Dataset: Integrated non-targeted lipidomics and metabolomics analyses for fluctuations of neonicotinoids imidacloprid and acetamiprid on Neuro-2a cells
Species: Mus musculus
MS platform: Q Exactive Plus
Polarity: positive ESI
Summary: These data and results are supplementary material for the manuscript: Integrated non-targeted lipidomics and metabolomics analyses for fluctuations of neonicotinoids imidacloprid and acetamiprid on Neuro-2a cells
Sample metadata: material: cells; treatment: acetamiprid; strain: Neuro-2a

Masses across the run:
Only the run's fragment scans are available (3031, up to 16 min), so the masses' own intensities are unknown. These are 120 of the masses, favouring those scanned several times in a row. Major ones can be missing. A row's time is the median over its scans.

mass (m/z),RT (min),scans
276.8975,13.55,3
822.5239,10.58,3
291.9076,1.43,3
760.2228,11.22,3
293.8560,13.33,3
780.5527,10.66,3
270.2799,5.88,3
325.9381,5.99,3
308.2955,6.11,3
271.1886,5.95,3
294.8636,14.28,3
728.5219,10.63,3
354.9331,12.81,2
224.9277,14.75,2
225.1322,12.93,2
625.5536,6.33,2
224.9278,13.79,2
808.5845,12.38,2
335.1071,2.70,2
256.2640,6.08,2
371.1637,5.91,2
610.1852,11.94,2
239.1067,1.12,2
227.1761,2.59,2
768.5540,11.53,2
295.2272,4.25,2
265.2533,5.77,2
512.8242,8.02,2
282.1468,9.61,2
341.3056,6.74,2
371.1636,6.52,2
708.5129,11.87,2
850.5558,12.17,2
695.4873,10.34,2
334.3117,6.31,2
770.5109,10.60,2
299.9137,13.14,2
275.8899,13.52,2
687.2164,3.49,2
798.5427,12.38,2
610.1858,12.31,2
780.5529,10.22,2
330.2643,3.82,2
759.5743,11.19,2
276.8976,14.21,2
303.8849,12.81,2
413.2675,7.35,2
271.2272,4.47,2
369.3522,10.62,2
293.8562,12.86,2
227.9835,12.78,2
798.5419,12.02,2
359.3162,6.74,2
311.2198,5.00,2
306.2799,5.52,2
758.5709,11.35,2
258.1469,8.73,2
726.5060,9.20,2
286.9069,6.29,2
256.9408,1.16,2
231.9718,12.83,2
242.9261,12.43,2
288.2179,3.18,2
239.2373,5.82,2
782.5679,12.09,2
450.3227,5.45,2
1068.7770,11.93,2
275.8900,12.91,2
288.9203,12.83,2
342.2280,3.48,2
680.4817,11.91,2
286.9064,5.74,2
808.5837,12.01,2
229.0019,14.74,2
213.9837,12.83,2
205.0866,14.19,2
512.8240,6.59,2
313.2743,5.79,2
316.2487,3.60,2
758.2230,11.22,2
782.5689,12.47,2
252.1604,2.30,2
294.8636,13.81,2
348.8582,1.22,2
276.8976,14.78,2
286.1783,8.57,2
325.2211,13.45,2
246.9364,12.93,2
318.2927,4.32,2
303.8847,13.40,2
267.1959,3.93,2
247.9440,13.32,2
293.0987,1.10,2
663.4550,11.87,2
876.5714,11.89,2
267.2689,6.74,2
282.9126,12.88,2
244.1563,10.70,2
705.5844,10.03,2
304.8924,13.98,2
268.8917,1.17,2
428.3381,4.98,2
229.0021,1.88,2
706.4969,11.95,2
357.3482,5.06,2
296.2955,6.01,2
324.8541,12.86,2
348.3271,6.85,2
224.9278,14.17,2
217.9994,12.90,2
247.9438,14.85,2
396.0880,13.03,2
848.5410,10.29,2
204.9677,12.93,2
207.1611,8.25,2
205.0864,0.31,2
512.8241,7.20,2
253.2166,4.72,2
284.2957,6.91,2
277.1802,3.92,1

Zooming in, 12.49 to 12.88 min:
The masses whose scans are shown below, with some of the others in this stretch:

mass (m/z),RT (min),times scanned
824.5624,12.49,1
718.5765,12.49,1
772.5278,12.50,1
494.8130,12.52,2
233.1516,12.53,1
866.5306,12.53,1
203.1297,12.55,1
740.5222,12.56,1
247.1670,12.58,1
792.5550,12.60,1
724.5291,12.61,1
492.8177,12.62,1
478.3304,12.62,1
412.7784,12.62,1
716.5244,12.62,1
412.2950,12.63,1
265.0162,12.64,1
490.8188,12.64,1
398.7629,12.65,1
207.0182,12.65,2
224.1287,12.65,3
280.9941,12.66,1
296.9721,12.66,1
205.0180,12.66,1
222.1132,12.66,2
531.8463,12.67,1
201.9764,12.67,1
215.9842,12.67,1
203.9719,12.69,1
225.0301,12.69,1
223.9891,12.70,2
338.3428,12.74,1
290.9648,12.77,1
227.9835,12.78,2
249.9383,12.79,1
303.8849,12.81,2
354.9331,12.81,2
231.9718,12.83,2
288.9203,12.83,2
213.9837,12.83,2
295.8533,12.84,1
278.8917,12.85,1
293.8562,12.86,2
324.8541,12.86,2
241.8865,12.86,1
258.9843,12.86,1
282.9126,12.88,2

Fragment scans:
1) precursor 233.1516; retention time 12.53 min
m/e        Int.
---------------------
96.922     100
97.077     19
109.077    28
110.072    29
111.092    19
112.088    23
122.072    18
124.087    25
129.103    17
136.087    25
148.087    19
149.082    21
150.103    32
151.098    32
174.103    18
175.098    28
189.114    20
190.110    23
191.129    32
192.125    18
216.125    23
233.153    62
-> Ion formula probably C11H17N6+. The call may need more than this one scan. Confidence 0.78.
Assigned peaks:
- m/z 233.153 C11H17N6+ (precursor)
- m/z 216.125 C11H14N5+
- m/z 192.125 C9H14N5+
- m/z 191.129 C10H15N4+
- m/z 190.110 C9H12N5+
- m/z 189.114 C10H13N4+
- m/z 175.098 C9H11N4+
- m/z 174.103 C10H12N3+
- m/z 151.098 C7H11N4+
- m/z 150.103 C8H12N3+
- m/z 149.082 C7H9N4+
- m/z 148.087 C8H10N3+
- m/z 136.087 C7H10N3+
- m/z 124.087 C6H10N3+
- m/z 122.072 C6H8N3+
- m/z 112.088 C5H10N3+
- m/z 111.092 C6H11N2+
- m/z 110.072 C5H8N3+
- m/z 109.077 C6H9N2+
- m/z 97.077 C5H9N2+

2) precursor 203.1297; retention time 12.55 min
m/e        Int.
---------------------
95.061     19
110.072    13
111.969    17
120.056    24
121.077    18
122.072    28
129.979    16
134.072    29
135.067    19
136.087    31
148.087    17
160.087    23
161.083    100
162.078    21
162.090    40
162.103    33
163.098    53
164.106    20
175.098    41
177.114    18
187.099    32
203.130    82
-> Ion formula probably C11H15N4+. The call may need more than this one scan. Confidence 0.75.
Assigned peaks:
- m/z 203.130 C11H15N4+ (precursor)
- m/z 187.099 C10H11N4+
- m/z 175.098 C9H11N4+
- m/z 164.106 C8H12N4+•
- m/z 163.098 C8H11N4+
- m/z 162.103 C9H12N3+
- m/z 162.090 C8H10N4+•
- m/z 161.083 C8H9N4+
- m/z 160.087 C9H10N3+
- m/z 148.087 C8H10N3+
- m/z 136.087 C7H10N3+
- m/z 135.067 C6H7N4+
- m/z 134.072 C7H8N3+
- m/z 122.072 C6H8N3+
- m/z 121.077 C7H9N2+
- m/z 120.056 C6H6N3+
- m/z 110.072 C5H8N3+
- m/z 95.061 C5H7N2+

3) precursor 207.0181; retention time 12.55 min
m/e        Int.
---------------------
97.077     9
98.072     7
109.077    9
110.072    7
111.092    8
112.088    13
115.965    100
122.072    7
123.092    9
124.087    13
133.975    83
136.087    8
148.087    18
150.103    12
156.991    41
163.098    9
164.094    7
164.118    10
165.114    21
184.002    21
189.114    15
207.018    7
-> Reads as inorganic or metal-containing ion. A better scan would help confirm this. Confidence 0.78.

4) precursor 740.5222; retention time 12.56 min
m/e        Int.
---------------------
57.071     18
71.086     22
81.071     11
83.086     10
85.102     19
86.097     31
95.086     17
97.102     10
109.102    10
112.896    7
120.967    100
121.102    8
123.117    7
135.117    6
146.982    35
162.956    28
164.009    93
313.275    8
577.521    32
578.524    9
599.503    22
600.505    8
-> Ion formula probably C39H76NNaO8P+. Confidence 0.88. Likely class: Glycerophospholipids.
Assigned peaks:
- m/z 599.503 C37H68NaO4+
- m/z 313.275 C19H37O3+
- m/z 164.009 C2H8NNaO4P+
- m/z 146.982 C2H5NaO4P+
- m/z 135.117 C10H15+
- m/z 123.117 C9H15+
- m/z 121.102 C9H13+
- m/z 109.102 C8H13+
- m/z 97.102 C7H13+
- m/z 95.086 C7H11+
- m/z 86.097 C5H12N+
- m/z 85.102 C6H13+
- m/z 83.086 C6H11+
- m/z 81.071 C6H9+
- m/z 71.086 C5H11+
- m/z 57.071 C4H9+

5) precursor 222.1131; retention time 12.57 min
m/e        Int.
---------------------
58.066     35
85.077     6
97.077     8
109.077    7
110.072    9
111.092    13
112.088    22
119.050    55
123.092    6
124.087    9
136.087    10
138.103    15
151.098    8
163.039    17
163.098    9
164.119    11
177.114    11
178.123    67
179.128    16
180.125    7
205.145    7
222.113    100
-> Likely formula C12H15NO3 ([M+H]+, ion C12H16NO3+). Confidence 0.80.
Assigned peaks:
- m/z 222.113 C12H16NO3+ (precursor)
- m/z 178.123 C11H16NO+
- m/z 163.039 C9H7O3+
- m/z 119.050 C8H7O+
- m/z 58.066 C3H8N+

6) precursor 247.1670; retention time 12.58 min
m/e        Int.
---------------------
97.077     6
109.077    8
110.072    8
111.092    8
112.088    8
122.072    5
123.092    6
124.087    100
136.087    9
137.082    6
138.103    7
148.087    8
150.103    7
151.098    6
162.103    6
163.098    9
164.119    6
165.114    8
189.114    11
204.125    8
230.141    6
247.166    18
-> Ion formula probably C12H19N6+. Confidence 0.80.
Assigned peaks:
- m/z 247.166 C12H19N6+ (precursor)
- m/z 230.141 C12H16N5+
- m/z 204.125 C10H14N5+
- m/z 189.114 C10H13N4+
- m/z 165.114 C8H13N4+
- m/z 164.119 C9H14N3+
- m/z 163.098 C8H11N4+
- m/z 162.103 C9H12N3+
- m/z 151.098 C7H11N4+
- m/z 150.103 C8H12N3+
- m/z 148.087 C8H10N3+
- m/z 138.103 C7H12N3+
- m/z 137.082 C6H9N4+
- m/z 136.087 C7H10N3+
- m/z 124.087 C6H10N3+
- m/z 123.092 C7H11N2+
- m/z 122.072 C6H8N3+
- m/z 112.088 C5H10N3+
- m/z 111.092 C6H11N2+
- m/z 110.072 C5H8N3+
- m/z 109.077 C6H9N2+
- m/z 97.077 C5H9N2+

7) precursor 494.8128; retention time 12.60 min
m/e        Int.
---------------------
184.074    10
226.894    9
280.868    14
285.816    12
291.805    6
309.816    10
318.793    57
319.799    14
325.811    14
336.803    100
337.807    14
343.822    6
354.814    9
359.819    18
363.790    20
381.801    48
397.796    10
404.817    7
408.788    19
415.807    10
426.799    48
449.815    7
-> Reads as inorganic or metal-containing ion. Confidence 0.80.

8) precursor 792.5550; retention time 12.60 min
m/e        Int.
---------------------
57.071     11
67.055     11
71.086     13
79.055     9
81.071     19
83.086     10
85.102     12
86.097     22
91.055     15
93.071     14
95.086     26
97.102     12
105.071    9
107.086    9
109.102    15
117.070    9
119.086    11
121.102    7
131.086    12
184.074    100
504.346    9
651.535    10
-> Ion formula probably C45H79NO8P+. Confidence 0.85.
Assigned peaks:
- m/z 504.346 C26H51NO6P+
- m/z 184.074 C5H15NO4P+
- m/z 131.086 C10H11+
- m/z 121.102 C9H13+
- m/z 119.086 C9H11+
- m/z 117.070 C9H9+
- m/z 109.102 C8H13+
- m/z 107.086 C8H11+
- m/z 105.071 C8H9+
- m/z 97.102 C7H13+
- m/z 95.086 C7H11+
- m/z 93.071 C7H9+
- m/z 91.055 C7H7+
- m/z 86.097 C5H12N+
- m/z 85.102 C6H13+
- m/z 83.086 C6H11+
- m/z 81.071 C6H9+
- m/z 79.055 C6H7+
- m/z 71.086 C5H11+
- m/z 67.055 C5H7+
- m/z 57.071 C4H9+

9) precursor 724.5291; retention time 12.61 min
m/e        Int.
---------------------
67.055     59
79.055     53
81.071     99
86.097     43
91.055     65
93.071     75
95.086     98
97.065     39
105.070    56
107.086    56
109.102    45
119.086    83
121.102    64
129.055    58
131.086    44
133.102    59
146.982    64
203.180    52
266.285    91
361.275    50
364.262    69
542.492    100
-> Ion formula C41H75NO7P+; adduct and structure open. Confidence 0.98.
Assigned peaks:
- m/z 364.262 C18H39NO4P+
- m/z 361.275 C23H37O3+
- m/z 266.285 C18H36N+
- m/z 203.180 C15H23+
- m/z 133.102 C10H13+
- m/z 131.086 C10H11+
- m/z 129.055 C6H9O3+
- m/z 121.102 C9H13+
- m/z 119.086 C9H11+
- m/z 109.102 C8H13+
- m/z 107.086 C8H11+
- m/z 105.070 C8H9+
- m/z 97.065 C6H9O+
- m/z 95.086 C7H11+
- m/z 93.071 C7H9+
- m/z 91.055 C7H7+
- m/z 86.097 C5H12N+
- m/z 81.071 C6H9+
- m/z 79.055 C6H7+
- m/z 67.055 C5H7+

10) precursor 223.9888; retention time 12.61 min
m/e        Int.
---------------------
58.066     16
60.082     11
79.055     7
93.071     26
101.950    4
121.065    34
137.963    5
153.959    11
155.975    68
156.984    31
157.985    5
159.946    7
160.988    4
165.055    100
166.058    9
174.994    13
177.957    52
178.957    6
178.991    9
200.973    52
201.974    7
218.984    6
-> Reads as inorganic or metal-containing ion. A better scan would help confirm this. Confidence 0.78.

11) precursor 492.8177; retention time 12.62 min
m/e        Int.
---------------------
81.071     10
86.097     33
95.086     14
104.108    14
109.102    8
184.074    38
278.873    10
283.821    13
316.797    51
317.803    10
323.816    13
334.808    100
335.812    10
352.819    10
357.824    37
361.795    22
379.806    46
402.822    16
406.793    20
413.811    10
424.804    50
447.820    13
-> Reads as inorganic or metal-containing ion. Confidence 0.80.

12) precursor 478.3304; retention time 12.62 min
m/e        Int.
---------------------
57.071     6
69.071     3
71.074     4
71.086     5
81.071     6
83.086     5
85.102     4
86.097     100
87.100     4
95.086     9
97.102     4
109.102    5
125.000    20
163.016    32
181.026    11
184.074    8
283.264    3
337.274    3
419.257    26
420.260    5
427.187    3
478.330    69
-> Probably LPC 16:0, C24H50NO7P, as [M+H-H2O]+. Confidence 0.81.
Assigned peaks:
- m/z 478.330 C24H49NO6P+ (precursor)
- m/z 419.257 C21H40O6P+
- m/z 184.074 C5H15NO4P+
- m/z 181.026 C5H10O5P+
- m/z 163.016 C5H8O4P+
- m/z 125.000 C2H6O4P+
- m/z 109.102 C8H13+
- m/z 95.086 C7H11+
- m/z 86.097 C5H12N+
- m/z 85.102 C6H13+
- m/z 83.086 C6H11+
- m/z 81.071 C6H9+
- m/z 71.086 C5H11+
- m/z 57.071 C4H9+

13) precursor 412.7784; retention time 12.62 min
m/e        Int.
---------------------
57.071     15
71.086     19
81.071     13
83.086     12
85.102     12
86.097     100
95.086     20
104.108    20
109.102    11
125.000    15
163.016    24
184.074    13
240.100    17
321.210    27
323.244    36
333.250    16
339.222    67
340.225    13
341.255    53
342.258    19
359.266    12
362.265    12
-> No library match. No formula scored well. By mass alone: 109.102 C8H13+, 104.108 C5H14NO+, 95.086 C7H11+, 86.097 C5H12N+, 85.102 C6H13+, 83.086 C6H11+, 81.071 C6H9+, 71.086 C5H11+. Often a marker: 104.108 (choline); isomers are possible.

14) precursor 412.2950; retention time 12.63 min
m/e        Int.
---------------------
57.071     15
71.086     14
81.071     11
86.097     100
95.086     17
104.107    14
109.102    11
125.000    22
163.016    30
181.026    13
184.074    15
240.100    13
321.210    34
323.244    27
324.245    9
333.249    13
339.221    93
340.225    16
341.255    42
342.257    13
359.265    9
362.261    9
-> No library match. No formula scored well. By mass alone: 109.102 C8H13+, 104.107 C5H14NO+, 95.086 C7H11+, 86.097 C5H12N+, 81.071 C6H9+, 71.086 C5H11+.

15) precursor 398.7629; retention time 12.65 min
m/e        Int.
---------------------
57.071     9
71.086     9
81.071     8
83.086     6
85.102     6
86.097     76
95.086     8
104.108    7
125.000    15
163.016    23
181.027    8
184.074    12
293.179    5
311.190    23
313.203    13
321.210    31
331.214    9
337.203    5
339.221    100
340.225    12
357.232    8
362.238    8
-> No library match. No formula scored well. By mass alone: 104.108 C5H14NO+, 95.086 C7H11+, 86.097 C5H12N+, 85.102 C6H13+, 83.086 C6H11+, 81.071 C6H9+, 71.086 C5H11+.

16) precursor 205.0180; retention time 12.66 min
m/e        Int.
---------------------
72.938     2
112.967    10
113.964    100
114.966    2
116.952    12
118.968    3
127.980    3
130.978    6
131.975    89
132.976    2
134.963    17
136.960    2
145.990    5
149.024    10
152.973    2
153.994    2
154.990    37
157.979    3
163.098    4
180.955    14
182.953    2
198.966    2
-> Reads as inorganic or metal-containing ion. Confidence 0.80.

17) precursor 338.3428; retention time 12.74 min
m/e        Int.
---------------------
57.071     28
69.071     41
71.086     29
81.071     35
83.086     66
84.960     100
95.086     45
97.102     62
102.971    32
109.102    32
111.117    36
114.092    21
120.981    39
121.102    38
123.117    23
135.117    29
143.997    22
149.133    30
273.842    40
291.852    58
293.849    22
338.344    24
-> Ion formula probably C22H44NO+. Confidence 0.86.
Assigned peaks:
- m/z 338.344 C22H44NO+ (precursor)
- m/z 149.133 C11H17+
- m/z 135.117 C10H15+
- m/z 123.117 C9H15+
- m/z 121.102 C9H13+
- m/z 114.092 C6H12NO+
- m/z 111.117 C8H15+
- m/z 109.102 C8H13+
- m/z 97.102 C7H13+
- m/z 95.086 C7H11+
- m/z 83.086 C6H11+
- m/z 81.071 C6H9+
- m/z 71.086 C5H11+
- m/z 69.071 C5H9+
- m/z 57.071 C4H9+

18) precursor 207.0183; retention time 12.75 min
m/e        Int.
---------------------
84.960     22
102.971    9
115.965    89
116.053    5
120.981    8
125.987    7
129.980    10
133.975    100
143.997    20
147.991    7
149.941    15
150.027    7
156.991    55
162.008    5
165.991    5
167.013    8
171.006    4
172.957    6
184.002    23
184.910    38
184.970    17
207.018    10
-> Reads as inorganic or metal-containing ion. Confidence 0.80.

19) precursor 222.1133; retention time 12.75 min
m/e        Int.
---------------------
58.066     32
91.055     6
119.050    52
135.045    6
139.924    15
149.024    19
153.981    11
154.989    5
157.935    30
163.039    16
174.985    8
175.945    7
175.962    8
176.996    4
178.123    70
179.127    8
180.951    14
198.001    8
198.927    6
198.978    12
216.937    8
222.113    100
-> Ion formula probably C12H16NO3+. Confidence 0.78.
Assigned peaks:
- m/z 222.113 C12H16NO3+ (precursor)
- m/z 178.123 C11H16NO+
- m/z 163.039 C9H7O3+
- m/z 149.024 C8H5O3+
- m/z 135.045 C8H7O2+
- m/z 119.050 C8H7O+
- m/z 91.055 C7H7+
- m/z 58.066 C3H8N+

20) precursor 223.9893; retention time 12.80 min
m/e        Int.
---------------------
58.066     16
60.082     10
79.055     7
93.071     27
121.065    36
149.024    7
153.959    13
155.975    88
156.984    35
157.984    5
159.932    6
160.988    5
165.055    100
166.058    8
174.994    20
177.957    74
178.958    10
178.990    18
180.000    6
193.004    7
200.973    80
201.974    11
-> Reads as inorganic or metal-containing ion. A better scan would help confirm this. Confidence 0.78.

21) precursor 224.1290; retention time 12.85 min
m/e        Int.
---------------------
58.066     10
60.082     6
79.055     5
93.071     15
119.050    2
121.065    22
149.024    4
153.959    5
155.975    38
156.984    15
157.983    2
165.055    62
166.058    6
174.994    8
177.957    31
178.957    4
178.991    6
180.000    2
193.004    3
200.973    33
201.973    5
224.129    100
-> Ion formula probably C12H18NO3+.

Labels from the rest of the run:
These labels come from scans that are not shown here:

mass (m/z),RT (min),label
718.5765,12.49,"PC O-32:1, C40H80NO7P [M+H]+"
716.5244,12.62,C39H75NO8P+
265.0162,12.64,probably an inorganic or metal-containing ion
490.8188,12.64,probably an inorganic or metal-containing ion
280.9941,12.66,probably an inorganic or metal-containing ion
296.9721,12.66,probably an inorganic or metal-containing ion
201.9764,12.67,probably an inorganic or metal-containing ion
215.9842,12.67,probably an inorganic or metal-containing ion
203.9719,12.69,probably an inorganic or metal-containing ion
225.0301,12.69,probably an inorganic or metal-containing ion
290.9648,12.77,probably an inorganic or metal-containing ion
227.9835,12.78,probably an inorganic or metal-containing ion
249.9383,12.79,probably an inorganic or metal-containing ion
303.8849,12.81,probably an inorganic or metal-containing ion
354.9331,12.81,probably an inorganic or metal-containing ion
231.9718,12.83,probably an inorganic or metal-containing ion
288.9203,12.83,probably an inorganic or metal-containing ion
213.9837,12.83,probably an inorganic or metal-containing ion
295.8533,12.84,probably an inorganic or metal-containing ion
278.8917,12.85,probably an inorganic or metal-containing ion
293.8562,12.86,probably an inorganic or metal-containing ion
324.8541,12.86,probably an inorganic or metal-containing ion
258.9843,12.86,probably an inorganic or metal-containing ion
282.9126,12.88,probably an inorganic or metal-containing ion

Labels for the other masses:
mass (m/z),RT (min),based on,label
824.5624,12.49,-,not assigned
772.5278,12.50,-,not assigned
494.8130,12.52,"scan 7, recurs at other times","probably an inorganic or metal-containing ion (perhaps background, or a peak's tail)"
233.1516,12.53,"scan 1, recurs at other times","tentatively C11H17N6+ (perhaps background, or a peak's tail)"
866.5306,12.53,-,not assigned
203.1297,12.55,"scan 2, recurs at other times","tentatively C11H15N4+ (perhaps background, or a peak's tail)"
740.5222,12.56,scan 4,tentatively C39H76NNaO8P+
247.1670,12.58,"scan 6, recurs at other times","tentatively C12H19N6+ (perhaps background, or a peak's tail)"
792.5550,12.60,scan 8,tentatively C45H79NO8P+
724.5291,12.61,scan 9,C41H75NO7P+
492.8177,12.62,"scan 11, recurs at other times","probably an inorganic or metal-containing ion (perhaps background, or a peak's tail)"
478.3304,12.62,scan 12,"likely LPC 16:0, C24H50NO7P [M+H-H2O]+"
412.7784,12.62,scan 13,not assigned
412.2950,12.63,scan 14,not assigned
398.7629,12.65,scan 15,not assigned
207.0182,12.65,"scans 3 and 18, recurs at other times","probably an inorganic or metal-containing ion (perhaps background, or a peak's tail)"
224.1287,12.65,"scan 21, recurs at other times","tentatively C12H18NO3+ (perhaps background, or a peak's tail)"
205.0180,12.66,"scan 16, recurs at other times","probably an inorganic or metal-containing ion (perhaps background, or a peak's tail)"
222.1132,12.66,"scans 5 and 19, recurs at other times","probably C12H15NO3 [M+H]+ (perhaps background, or a peak's tail)"
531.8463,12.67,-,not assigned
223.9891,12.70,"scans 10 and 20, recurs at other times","probably an inorganic or metal-containing ion (perhaps background, or a peak's tail)"
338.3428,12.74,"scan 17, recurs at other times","tentatively C22H44NO+ (perhaps background, or a peak's tail)"
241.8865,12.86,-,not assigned